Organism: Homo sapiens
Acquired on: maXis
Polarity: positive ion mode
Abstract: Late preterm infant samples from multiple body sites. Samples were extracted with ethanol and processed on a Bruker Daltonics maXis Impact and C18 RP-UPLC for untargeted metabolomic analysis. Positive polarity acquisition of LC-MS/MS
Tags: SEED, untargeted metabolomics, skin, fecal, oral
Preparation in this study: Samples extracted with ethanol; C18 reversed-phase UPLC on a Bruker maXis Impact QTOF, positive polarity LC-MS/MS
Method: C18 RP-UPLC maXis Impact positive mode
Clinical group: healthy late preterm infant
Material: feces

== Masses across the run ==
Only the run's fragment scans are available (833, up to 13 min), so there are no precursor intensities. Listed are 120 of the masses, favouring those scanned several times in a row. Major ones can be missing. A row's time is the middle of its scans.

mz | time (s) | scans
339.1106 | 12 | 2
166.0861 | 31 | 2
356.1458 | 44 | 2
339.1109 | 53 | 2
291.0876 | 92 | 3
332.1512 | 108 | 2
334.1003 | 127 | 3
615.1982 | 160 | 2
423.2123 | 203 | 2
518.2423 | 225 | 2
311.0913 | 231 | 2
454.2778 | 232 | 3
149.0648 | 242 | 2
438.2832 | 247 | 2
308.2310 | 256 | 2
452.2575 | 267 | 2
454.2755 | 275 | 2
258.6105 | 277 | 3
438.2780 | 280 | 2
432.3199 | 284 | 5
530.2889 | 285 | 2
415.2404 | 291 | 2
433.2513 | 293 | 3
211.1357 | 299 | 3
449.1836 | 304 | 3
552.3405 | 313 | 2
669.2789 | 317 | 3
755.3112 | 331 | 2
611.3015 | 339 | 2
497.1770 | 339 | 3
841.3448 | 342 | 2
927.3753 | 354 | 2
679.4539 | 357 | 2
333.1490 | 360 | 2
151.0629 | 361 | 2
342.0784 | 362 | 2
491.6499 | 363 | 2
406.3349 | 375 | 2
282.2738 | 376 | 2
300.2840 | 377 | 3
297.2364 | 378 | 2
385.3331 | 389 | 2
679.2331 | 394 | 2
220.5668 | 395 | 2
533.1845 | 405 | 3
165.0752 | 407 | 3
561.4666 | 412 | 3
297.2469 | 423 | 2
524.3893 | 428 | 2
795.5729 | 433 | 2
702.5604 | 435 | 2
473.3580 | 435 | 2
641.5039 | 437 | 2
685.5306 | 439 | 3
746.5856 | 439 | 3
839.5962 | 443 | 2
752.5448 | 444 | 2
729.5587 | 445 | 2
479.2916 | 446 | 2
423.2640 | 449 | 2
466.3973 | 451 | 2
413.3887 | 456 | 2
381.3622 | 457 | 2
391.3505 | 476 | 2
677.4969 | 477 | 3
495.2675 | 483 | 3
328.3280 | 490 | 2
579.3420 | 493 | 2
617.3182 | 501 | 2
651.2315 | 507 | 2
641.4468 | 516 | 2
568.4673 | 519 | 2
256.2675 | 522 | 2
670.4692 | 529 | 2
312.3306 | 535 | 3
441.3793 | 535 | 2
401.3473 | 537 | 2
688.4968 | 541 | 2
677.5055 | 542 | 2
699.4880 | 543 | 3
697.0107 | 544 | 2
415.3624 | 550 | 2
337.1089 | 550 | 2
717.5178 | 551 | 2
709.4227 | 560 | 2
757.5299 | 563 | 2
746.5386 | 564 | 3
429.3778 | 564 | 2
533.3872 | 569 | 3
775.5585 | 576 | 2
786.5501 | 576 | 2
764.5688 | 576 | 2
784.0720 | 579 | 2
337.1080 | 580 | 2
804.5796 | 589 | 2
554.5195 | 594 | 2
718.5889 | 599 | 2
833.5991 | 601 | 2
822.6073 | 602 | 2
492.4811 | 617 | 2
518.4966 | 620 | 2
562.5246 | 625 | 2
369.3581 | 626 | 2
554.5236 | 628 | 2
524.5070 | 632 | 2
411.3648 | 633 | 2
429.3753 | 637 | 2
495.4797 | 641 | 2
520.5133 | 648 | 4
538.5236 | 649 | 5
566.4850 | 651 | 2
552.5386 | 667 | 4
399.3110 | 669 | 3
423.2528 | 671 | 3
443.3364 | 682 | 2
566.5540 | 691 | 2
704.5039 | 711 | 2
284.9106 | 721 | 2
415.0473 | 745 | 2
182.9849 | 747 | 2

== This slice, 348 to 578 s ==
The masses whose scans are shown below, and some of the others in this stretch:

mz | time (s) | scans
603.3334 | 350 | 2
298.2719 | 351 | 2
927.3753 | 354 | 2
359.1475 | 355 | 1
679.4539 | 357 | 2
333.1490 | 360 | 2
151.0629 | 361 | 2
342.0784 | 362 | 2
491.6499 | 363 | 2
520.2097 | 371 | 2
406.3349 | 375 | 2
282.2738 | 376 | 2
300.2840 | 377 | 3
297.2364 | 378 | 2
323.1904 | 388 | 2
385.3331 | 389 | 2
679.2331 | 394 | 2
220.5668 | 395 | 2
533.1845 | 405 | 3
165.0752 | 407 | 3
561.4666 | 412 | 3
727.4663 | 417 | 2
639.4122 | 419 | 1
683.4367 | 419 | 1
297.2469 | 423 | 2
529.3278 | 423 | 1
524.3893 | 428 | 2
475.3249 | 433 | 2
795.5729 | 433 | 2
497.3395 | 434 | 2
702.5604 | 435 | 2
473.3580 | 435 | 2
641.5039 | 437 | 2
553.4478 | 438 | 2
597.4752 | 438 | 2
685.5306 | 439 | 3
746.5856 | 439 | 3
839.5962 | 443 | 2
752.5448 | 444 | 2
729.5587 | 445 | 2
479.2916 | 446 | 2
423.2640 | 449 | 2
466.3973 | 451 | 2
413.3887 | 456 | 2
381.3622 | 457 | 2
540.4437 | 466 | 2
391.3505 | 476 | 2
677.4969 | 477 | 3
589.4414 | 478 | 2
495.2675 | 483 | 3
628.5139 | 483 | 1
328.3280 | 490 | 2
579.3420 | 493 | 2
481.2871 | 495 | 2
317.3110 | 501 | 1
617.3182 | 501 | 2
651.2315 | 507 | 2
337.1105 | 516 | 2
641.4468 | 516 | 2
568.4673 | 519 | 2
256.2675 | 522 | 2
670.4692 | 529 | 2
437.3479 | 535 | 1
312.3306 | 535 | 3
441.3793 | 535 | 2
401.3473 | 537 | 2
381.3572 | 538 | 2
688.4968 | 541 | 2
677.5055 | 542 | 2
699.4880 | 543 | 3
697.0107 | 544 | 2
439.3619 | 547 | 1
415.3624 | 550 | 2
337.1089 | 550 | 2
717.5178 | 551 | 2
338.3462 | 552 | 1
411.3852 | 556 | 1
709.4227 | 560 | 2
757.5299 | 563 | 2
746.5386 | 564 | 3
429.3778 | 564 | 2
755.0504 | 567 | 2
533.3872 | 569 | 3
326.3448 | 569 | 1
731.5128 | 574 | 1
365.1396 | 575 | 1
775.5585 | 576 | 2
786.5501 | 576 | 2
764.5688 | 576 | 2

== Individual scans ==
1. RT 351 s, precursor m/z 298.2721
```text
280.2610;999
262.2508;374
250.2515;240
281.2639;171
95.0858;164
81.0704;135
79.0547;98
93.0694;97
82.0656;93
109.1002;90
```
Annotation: Ion C18H36NO2+, likely [M+H]+ of C18H35NO2; structure open. This scan alone may not settle the call.
Peaks: 280.2610 C18H34NO+; 262.2508 C18H32N+; 250.2515 C17H32N+; 109.1002 C8H13+; 95.0858 C7H11+; 93.0694 C7H9+; 82.0656 C5H8N+; 81.0704 C6H9+; 79.0547 C6H7+

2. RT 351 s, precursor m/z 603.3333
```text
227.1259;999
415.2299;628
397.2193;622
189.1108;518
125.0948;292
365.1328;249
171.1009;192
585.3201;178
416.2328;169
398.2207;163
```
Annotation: Best ion formula, uncertain: C30H49O12+. What was isolated is the M+2 isotope of that ion.

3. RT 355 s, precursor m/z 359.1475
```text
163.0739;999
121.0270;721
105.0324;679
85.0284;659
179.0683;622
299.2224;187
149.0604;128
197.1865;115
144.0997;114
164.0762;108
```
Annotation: Ion C20H23O6+, likely [M+H]+ of C20H22O6; structure open. Class: Benzene and substituted derivatives. This scan alone may not settle the call.
Peaks: 149.0604 C9H9O2+; 121.0270 C7H5O2+; 105.0324 C7H5O+; 85.0284 C4H5O2+

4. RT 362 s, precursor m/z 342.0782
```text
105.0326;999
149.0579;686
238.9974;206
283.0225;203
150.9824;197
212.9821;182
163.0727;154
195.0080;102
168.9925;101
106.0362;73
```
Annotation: Probably not a sample metabolite as such: calcium adduct ion, CaC17H19N2OCl+.

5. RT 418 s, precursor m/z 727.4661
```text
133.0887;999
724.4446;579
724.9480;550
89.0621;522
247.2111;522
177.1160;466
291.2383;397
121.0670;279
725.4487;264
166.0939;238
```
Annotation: Best ion formula, uncertain: C37H68NaO12+. Another ion of the same compound would help confirm this.

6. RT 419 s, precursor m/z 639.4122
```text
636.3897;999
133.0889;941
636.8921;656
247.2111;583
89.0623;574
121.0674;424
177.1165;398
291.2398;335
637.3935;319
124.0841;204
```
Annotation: Best ion formula, uncertain: C33H60NaO10+. This scan alone may not settle the call.

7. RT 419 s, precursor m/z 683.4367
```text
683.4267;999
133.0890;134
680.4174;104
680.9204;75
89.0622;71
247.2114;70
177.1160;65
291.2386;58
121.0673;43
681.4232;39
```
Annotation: Best ion formula, uncertain: C35H64NaO11+. This scan alone may not settle the call.

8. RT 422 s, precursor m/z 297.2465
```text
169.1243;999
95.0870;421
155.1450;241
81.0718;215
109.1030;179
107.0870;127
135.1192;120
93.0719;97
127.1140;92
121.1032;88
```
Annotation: Best ion formula, uncertain: C18H33O3+. This scan alone may not settle the call.
Peaks: 169.1243 C10H17O2+; 155.1450 C10H19O+; 127.1140 C8H15O+; 121.1032 C9H13+; 109.1030 C8H13+; 107.0870 C8H11+; 95.0870 C7H11+; 93.0719 C7H9+; 81.0718 C6H9+

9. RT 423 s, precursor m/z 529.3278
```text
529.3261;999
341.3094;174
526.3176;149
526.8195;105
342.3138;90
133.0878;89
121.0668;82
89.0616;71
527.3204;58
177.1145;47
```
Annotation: Best ion formula, uncertain: C26H51NaO7P+. Another ion of the same compound would help confirm this.
Peaks: 341.3094 C21H41O3+; 121.0668 C8H9O+

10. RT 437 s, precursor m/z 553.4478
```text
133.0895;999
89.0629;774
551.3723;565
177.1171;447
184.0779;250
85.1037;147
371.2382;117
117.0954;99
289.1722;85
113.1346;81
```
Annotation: Best ion formula, uncertain: C28H61N2O8+. Another ion of the same compound would help confirm this.
Peaks: 371.2382 C15H35N2O8+; 184.0779 C12H10NO+; 113.1346 C8H17+

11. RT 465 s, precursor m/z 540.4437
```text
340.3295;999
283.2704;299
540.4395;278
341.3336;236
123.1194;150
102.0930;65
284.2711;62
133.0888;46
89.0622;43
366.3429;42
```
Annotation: Best ion formula, uncertain: C28H62NO8+. This scan alone may not settle the call.

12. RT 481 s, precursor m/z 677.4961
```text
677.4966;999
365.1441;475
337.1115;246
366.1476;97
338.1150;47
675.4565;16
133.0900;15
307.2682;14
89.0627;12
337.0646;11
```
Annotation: Best ion formula, uncertain: C38H70NaO8+. Another ion of the same compound would help confirm this.

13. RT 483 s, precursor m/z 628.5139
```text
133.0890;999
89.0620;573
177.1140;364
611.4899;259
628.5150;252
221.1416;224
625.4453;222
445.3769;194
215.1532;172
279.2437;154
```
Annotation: Best ion formula, uncertain: C36H70NO7+.
Peaks: 628.5150 C36H70NO7+ (precursor); 611.4899 C36H67O7+

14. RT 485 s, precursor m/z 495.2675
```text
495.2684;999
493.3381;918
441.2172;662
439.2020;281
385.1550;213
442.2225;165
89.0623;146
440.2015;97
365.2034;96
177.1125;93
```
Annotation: Best ion formula, uncertain: C30H40O4P+. This scan alone may not settle the call.

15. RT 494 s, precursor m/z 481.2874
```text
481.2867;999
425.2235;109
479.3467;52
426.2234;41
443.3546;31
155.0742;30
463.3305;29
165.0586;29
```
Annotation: Best ion formula, uncertain: C32H37N2O2+. This scan alone may not settle the call.
Peaks: 481.2867 C32H37N2O2+ (precursor); 425.2235 C28H29N2O2+
Structure candidates for C32H36N2O2 [M+H]+, most likely first: 4-[4-(4-butoxyanilino)phenyl]-N-(4-butoxyphenyl)aniline, CCCCOc1ccc(Nc2ccc(-c3ccc(Nc4ccc(OCCCC)cc4)cc3)cc2)cc1 (0.06); CCCCn1c2cc3c(=O)c4c(C)cc(C)cc4n(CCCC)c3cc2c(=O)c2c(C)cc(C)cc21 (0.05); 2,5,9-tributyl-12H-quinolino[2,3-b]acridine-7,14-dione, CCCCc1ccc2[nH]c3cc4c(=O)c5cc(CCCC)ccc5n(CCCC)c4cc3c(=O)c2c1 (0.03); something else (0.86)

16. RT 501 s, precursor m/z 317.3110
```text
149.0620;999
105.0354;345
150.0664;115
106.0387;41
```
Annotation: Best ion formula, uncertain: C19H41O3+. Some main peaks are unassigned, so the spectrum may be mixed.

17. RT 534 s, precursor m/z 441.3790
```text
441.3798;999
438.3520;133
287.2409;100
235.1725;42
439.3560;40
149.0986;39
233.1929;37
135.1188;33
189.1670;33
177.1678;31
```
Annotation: Best ion formula, uncertain: C30H49O2+. This scan alone may not settle the call.
Peaks: 287.2409 C20H31O+; 235.1725 C15H23O2+; 233.1929 C16H25O+; 135.1188 C10H15+
Structure candidates for C30H48O2 [M+H]+, most likely first: 11-oxo-alpha-amyrin, CC1CCC2(C)CCC3(C)C(=CC(=O)C4C5(C)CCC(O)C(C)(C)C5CCC43C)C2C1C (0.09); 11-oxo-beta-amyrin, CC1(C)CCC2(C)CCC3(C)C(=CC(=O)C4C5(C)CCC(O)C(C)(C)C5CCC43C)C2C1 (0.07); something else (0.84)

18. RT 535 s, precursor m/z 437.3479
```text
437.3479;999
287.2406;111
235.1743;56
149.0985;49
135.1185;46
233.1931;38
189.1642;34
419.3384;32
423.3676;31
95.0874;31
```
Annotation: Ion formula C30H45O2+; adduct and structure open. Class: Prenol lipids. This scan alone may not settle the call.
Peaks: 437.3479 C30H45O2+ (precursor); 287.2406 C20H31O+; 233.1931 C16H25O+; 189.1642 C14H21+; 149.0985 C10H13O+; 135.1185 C10H15+; 95.0874 C7H11+

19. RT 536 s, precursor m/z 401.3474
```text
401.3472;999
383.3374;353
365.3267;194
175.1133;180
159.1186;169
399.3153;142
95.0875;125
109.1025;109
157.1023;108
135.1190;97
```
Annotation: Ion C27H45O2+, likely [M+H]+ of C27H44O2; structure open. This scan alone may not settle the call.
Peaks: 401.3472 C27H45O2+ (precursor); 175.1133 C12H15O+; 159.1186 C12H15+; 157.1023 C12H13+; 135.1190 C10H15+; 109.1025 C8H13+; 95.0875 C7H11+
Structure candidates for C27H44O2 [M+H]+, most likely first: 7-Oxocholesterol, CC(C)CCCC(C)C1CCC2C3C(=O)C=C4CC(O)CCC4(C)C3CCC12C (0.37); CC(C)CCCC(C)C1CC(O)C2C3CC=C4CC(=O)CCC4(C)C3CCC12C (0.07); CC(C)CCCC(C)C1CCC2C3=C(C(=O)CC21C)C1(C)CCC(O)CC1CC3 (0.04); CC(C)CCCC(C)C1CCC2C3C(=O)C=C4CCCC(O)C4(C)C3CCC12C (0.03); something else (0.49)

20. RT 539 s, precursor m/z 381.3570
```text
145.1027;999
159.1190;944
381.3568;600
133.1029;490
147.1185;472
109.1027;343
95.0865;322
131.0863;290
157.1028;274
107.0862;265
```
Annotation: Ion C28H45+, likely [M+H-2H2O]+ of C28H48O2; structure open.
Peaks: 381.3568 C28H45+ (precursor); 159.1190 C12H15+; 157.1028 C12H13+; 147.1185 C11H15+; 145.1027 C11H13+; 133.1029 C10H13+; 131.0863 C10H11+; 109.1027 C8H13+; 107.0862 C8H11+; 95.0865 C7H11+

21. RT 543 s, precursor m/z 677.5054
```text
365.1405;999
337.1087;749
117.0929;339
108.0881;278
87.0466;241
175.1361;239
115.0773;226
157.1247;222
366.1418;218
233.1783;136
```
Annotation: Best ion formula, uncertain: C37H70N2NaO7+. This scan alone may not settle the call.

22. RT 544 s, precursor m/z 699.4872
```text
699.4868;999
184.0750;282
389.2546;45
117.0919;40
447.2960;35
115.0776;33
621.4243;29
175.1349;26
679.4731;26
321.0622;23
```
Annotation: Tentatively the lipid PC 30:4 (C38H68NO8P, [M+H]+). What was isolated is the M+1 isotope of that ion.

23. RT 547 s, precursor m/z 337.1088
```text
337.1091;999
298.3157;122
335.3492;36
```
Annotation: Best ion formula, uncertain: C18H18NaO5+. This scan alone may not settle the call.

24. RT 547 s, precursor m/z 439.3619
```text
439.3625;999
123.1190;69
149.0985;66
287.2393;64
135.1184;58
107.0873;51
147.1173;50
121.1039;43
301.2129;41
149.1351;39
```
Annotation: Best ion formula, uncertain: C30H47O2+. This scan alone may not settle the call.
Peaks: 439.3625 C30H47O2+ (precursor); 287.2393 C20H31O+; 149.0985 C10H13O+; 147.1173 C11H15+; 135.1184 C10H15+; 123.1190 C9H15+; 107.0873 C8H11+
Structure candidates for C30H46O2 [M+H]+, most likely first: CC1(C)C=C2C3CC(=O)C4C5(C)CCC(=O)C(C)(C)C5CCC4(C)C3(C)CCC2(C)CC1 (0.05); CC1(CO)CCC2(C)CCC3(C)C(=CC(=O)C4C5(C)CC=CC(C)(C)C5CCC43C)C2C1 (0.04); CC1=CCC2(C)CCC3(C)C(=CC(=O)C4C5(C)CCC(O)C(C)(C)C5CCC43C)C2C1C (0.04); something else (0.87)

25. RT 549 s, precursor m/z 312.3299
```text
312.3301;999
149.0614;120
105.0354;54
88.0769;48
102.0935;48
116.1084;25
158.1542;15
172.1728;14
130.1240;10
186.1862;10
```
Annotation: Ion C20H42NO+, likely [M+H]+ of C20H41NO; structure open.

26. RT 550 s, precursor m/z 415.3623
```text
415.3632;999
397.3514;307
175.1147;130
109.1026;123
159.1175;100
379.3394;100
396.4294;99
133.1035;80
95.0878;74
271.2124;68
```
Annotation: Best ion formula, uncertain: C28H47O2+. This scan alone may not settle the call.
Peaks: 415.3632 C28H47O2+ (precursor); 397.3514 C28H45O+; 379.3394 C28H43+; 159.1175 C12H15+; 109.1026 C8H13+
Structure candidates for C28H46O2 [M+H]+, most likely first: CC(C)C(C)CCC(C)C1CCC2C3C(C=O)=C4CC(O)CCC4(C)C3CCC12C (0.15); 7-Ketocampesterol, CC(C)C(C)CCC(C)C1CCC2C3C(=O)C=C4CC(O)CCC4(C)C3CCC12C (0.11); CCC(CCCC1CCC2C3C(=O)C=C4CC(O)CCC4(C)C3CCC12C)C(C)C (0.08); CC(CCCC(C)(C)C)C1CCC2C3C(=O)C=C4CC(O)CCC4(C)C3CCC12C (0.05); C=C1C(=CC=C2CCCC3(C)C2CCC3C(C)CCC(C)C(C)C)CC(O)CC1O (0.04); something else (0.57)

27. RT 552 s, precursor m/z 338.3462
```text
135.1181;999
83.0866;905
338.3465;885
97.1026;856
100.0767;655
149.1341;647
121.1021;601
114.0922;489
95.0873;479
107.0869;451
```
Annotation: Ion C22H44NO+, likely [M+H]+ of C22H43NO; structure open. Class: Fatty Acyls.
Peaks: 338.3465 C22H44NO+ (precursor); 149.1341 C11H17+; 135.1181 C10H15+; 121.1021 C9H13+; 114.0922 C6H12NO+; 107.0869 C8H11+; 100.0767 C5H10NO+; 97.1026 C7H13+; 95.0873 C7H11+; 83.0866 C6H11+

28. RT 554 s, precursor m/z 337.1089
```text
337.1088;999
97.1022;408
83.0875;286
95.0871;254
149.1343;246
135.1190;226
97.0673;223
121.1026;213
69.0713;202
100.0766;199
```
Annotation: Best ion formula, uncertain: C18H18NaO5+. This scan alone may not settle the call.

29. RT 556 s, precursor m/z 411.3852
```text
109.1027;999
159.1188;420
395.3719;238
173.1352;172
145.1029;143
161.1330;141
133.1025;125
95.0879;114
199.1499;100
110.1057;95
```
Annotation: Ion C26H51O3+, likely [M+H]+ of C26H50O3; structure open. This scan alone may not settle the call.
Peaks: 161.1330 C12H17+; 159.1188 C12H15+; 145.1029 C11H13+; 133.1025 C10H13+; 109.1027 C8H13+

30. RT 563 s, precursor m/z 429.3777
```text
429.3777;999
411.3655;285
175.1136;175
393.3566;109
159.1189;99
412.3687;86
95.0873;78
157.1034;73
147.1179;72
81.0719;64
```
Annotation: Ion C29H49O2+, likely [M+H]+ of C29H48O2; structure open. Class: Steroids and steroid derivatives. This scan alone may not settle the call.
Peaks: 429.3777 C29H49O2+ (precursor); 411.3655 C29H47O+; 393.3566 C29H45+; 175.1136 C12H15O+; 159.1189 C12H15+; 157.1034 C12H13+; 147.1179 C11H15+; 95.0873 C7H11+; 81.0719 C6H9+
Structure candidates for C29H48O2 [M+H]+, most likely first: CCC(CCC(C)C1CCC2C3C(=O)C=C4CC(O)CCC4(C)C3CCC12C)C(C)C (0.27); CCC(CCC(C)C1CCC2C3C(C=O)=C4CC(O)CCC4(C)C3CCC12C)C(C)C (0.08); Stigmastane-3,6-dione, CCC(CCC(C)C1CCC2C3CC(=O)C4CC(=O)CCC4(C)C3CCC12C)C(C)C (0.04); CCC(CCC(C)C1CCC2C3C(=O)C(=O)C4CCCCC4(C)C3CCC12C)C(C)C (0.03); something else (0.58)

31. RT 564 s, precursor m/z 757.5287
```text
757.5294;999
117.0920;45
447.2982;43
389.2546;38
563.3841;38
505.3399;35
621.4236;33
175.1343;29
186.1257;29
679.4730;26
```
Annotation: Best ion formula, uncertain: C42H75N2NaO6P+. Another ion of the same compound would help confirm this.
Peaks: 757.5294 C42H75N2NaO6P+ (precursor); 186.1257 C11H17NNa+; 117.0920 C6H13O2+

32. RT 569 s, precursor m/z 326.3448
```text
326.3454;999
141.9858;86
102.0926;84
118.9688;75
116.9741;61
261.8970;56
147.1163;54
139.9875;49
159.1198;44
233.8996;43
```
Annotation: Best ion formula, uncertain: C21H44NO+. This scan alone may not settle the call.

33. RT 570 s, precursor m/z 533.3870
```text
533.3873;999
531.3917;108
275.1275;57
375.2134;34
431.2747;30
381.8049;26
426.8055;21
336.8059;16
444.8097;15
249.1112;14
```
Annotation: Best ion formula, uncertain: C30H54NaO6+. Another ion of the same compound would help confirm this.

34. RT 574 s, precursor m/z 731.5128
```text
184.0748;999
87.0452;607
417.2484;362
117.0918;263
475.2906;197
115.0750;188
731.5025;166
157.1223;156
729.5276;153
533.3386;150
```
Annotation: Tentatively the lipid PE-Cer 35:0;O3 (C37H77N2O7P, [M+K]+). Another ion of the same compound would help confirm this.
Peaks: 533.3386 C26H55KO6P+; 157.1223 C9H17O2+; 117.0918 C6H13O2+; 115.0750 C6H11O2+; 87.0452 C4H7O2+

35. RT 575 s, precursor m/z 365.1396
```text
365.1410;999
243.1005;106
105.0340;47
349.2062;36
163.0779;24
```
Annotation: Best ion formula, uncertain: C20H22NaO5+. This scan alone may not settle the call.
Peaks: 365.1410 C20H22NaO5+ (precursor); 105.0340 C7H5O+

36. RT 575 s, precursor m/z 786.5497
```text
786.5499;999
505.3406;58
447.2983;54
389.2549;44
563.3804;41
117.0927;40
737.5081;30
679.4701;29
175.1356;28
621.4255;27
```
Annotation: Tentatively the lipid PC O-36:6 (C44H78NO7P, [M+Na]+). Another ion of the same compound would help confirm this.
Peaks: 786.5499 C44H78NNaO7P+ (precursor); 447.2983 C25H45NaO3P+; 117.0927 C6H13O2+

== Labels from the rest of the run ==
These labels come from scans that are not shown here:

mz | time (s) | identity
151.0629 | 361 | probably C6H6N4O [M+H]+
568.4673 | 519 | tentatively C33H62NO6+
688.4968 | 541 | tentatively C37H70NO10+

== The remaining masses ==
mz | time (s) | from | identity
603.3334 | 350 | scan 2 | perhaps an isotope peak of C30H49O12+
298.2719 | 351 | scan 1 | probably C18H35NO2 [M+H]+
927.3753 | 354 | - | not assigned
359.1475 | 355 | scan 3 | probably C20H22O6 [M+H]+
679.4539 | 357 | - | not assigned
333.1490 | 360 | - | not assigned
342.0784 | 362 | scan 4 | probably a calcium adduct ion
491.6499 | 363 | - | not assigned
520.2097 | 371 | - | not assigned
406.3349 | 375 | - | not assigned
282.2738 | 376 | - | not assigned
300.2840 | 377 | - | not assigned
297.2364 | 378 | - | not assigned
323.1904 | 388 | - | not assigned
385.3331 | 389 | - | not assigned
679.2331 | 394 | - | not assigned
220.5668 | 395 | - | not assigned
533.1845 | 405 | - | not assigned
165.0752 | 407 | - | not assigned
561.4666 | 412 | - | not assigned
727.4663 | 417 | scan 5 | tentatively C37H68NaO12+, in a PEG-type series, so probably a contaminant
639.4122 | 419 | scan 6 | tentatively C33H60NaO10+
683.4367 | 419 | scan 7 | tentatively C35H64NaO11+
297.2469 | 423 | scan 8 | tentatively C18H33O3+
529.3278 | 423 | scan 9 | tentatively C26H51NaO7P+
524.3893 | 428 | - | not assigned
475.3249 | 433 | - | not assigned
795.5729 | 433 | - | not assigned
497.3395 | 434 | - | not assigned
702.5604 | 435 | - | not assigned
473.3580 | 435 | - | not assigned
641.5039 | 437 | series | likely an ethoxylated polymer, one of a series with steps of C2H4O
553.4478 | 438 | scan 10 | tentatively C28H61N2O8+
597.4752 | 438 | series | likely an ethoxylated polymer, one of a series with steps of C2H4O
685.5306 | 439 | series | likely an ethoxylated polymer, one of a series with steps of C2H4O
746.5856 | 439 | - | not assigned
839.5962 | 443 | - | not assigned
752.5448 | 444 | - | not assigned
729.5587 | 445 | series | likely an ethoxylated polymer, one of a series with steps of C2H4O
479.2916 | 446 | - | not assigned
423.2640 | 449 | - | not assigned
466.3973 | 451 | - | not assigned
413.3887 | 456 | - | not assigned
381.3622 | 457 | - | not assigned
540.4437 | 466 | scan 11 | tentatively C28H62NO8+
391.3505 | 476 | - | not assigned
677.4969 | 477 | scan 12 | tentatively C38H70NaO8+
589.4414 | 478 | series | likely an ethoxylated polymer, one of a series with steps of C2H4O
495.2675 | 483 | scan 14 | tentatively C30H40O4P+
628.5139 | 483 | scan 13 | tentatively C36H70NO7+
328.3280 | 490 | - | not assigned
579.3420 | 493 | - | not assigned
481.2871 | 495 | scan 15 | tentatively C32H37N2O2+
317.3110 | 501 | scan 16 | tentatively C19H41O3+ (the spectrum may be mixed)
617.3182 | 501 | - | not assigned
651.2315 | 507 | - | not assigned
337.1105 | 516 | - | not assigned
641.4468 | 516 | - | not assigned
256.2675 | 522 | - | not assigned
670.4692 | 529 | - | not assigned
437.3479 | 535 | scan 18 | probably C30H45O2+
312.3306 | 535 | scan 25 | probably C20H41NO [M+H]+
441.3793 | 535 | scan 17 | tentatively C30H49O2+
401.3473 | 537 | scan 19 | probably C27H44O2 [M+H]+
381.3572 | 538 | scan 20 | probably C28H48O2 [M+H-2H2O]+
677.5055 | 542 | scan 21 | tentatively C37H70N2NaO7+
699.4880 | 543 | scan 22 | perhaps an isotope peak of C38H69NO8P+
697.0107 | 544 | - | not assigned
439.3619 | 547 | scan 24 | tentatively C30H47O2+
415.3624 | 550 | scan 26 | tentatively C28H47O2+
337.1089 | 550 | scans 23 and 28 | tentatively C18H18NaO5+
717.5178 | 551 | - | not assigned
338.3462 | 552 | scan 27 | probably C22H43NO [M+H]+
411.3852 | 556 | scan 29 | probably C26H50O3 [M+H]+
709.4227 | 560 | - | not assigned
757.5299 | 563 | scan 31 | tentatively C42H75N2NaO6P+
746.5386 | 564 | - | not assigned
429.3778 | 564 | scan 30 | probably C29H48O2 [M+H]+
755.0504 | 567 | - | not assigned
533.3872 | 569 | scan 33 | tentatively C30H54NaO6+
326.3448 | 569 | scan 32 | tentatively C21H44NO+
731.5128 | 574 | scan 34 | tentatively PE-Cer 35:0;O3, C37H77N2O7P [M+K]+
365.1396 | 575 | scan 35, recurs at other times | tentatively C20H22NaO5+ (perhaps background, or a peak's tail)
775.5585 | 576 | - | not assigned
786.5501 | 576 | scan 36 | tentatively PC O-36:6, C44H78NO7P [M+Na]+
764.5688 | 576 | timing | probably [M+H]+ of the molecule that gives 786.5501 (tentatively PC O-36:6)

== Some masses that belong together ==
- At 576 s, 2 masses probably come from one molecule, tentatively PC O-36:6 (C44H78NO7P): 786.5501 [M+Na]+ and 764.5688 [M+H]+.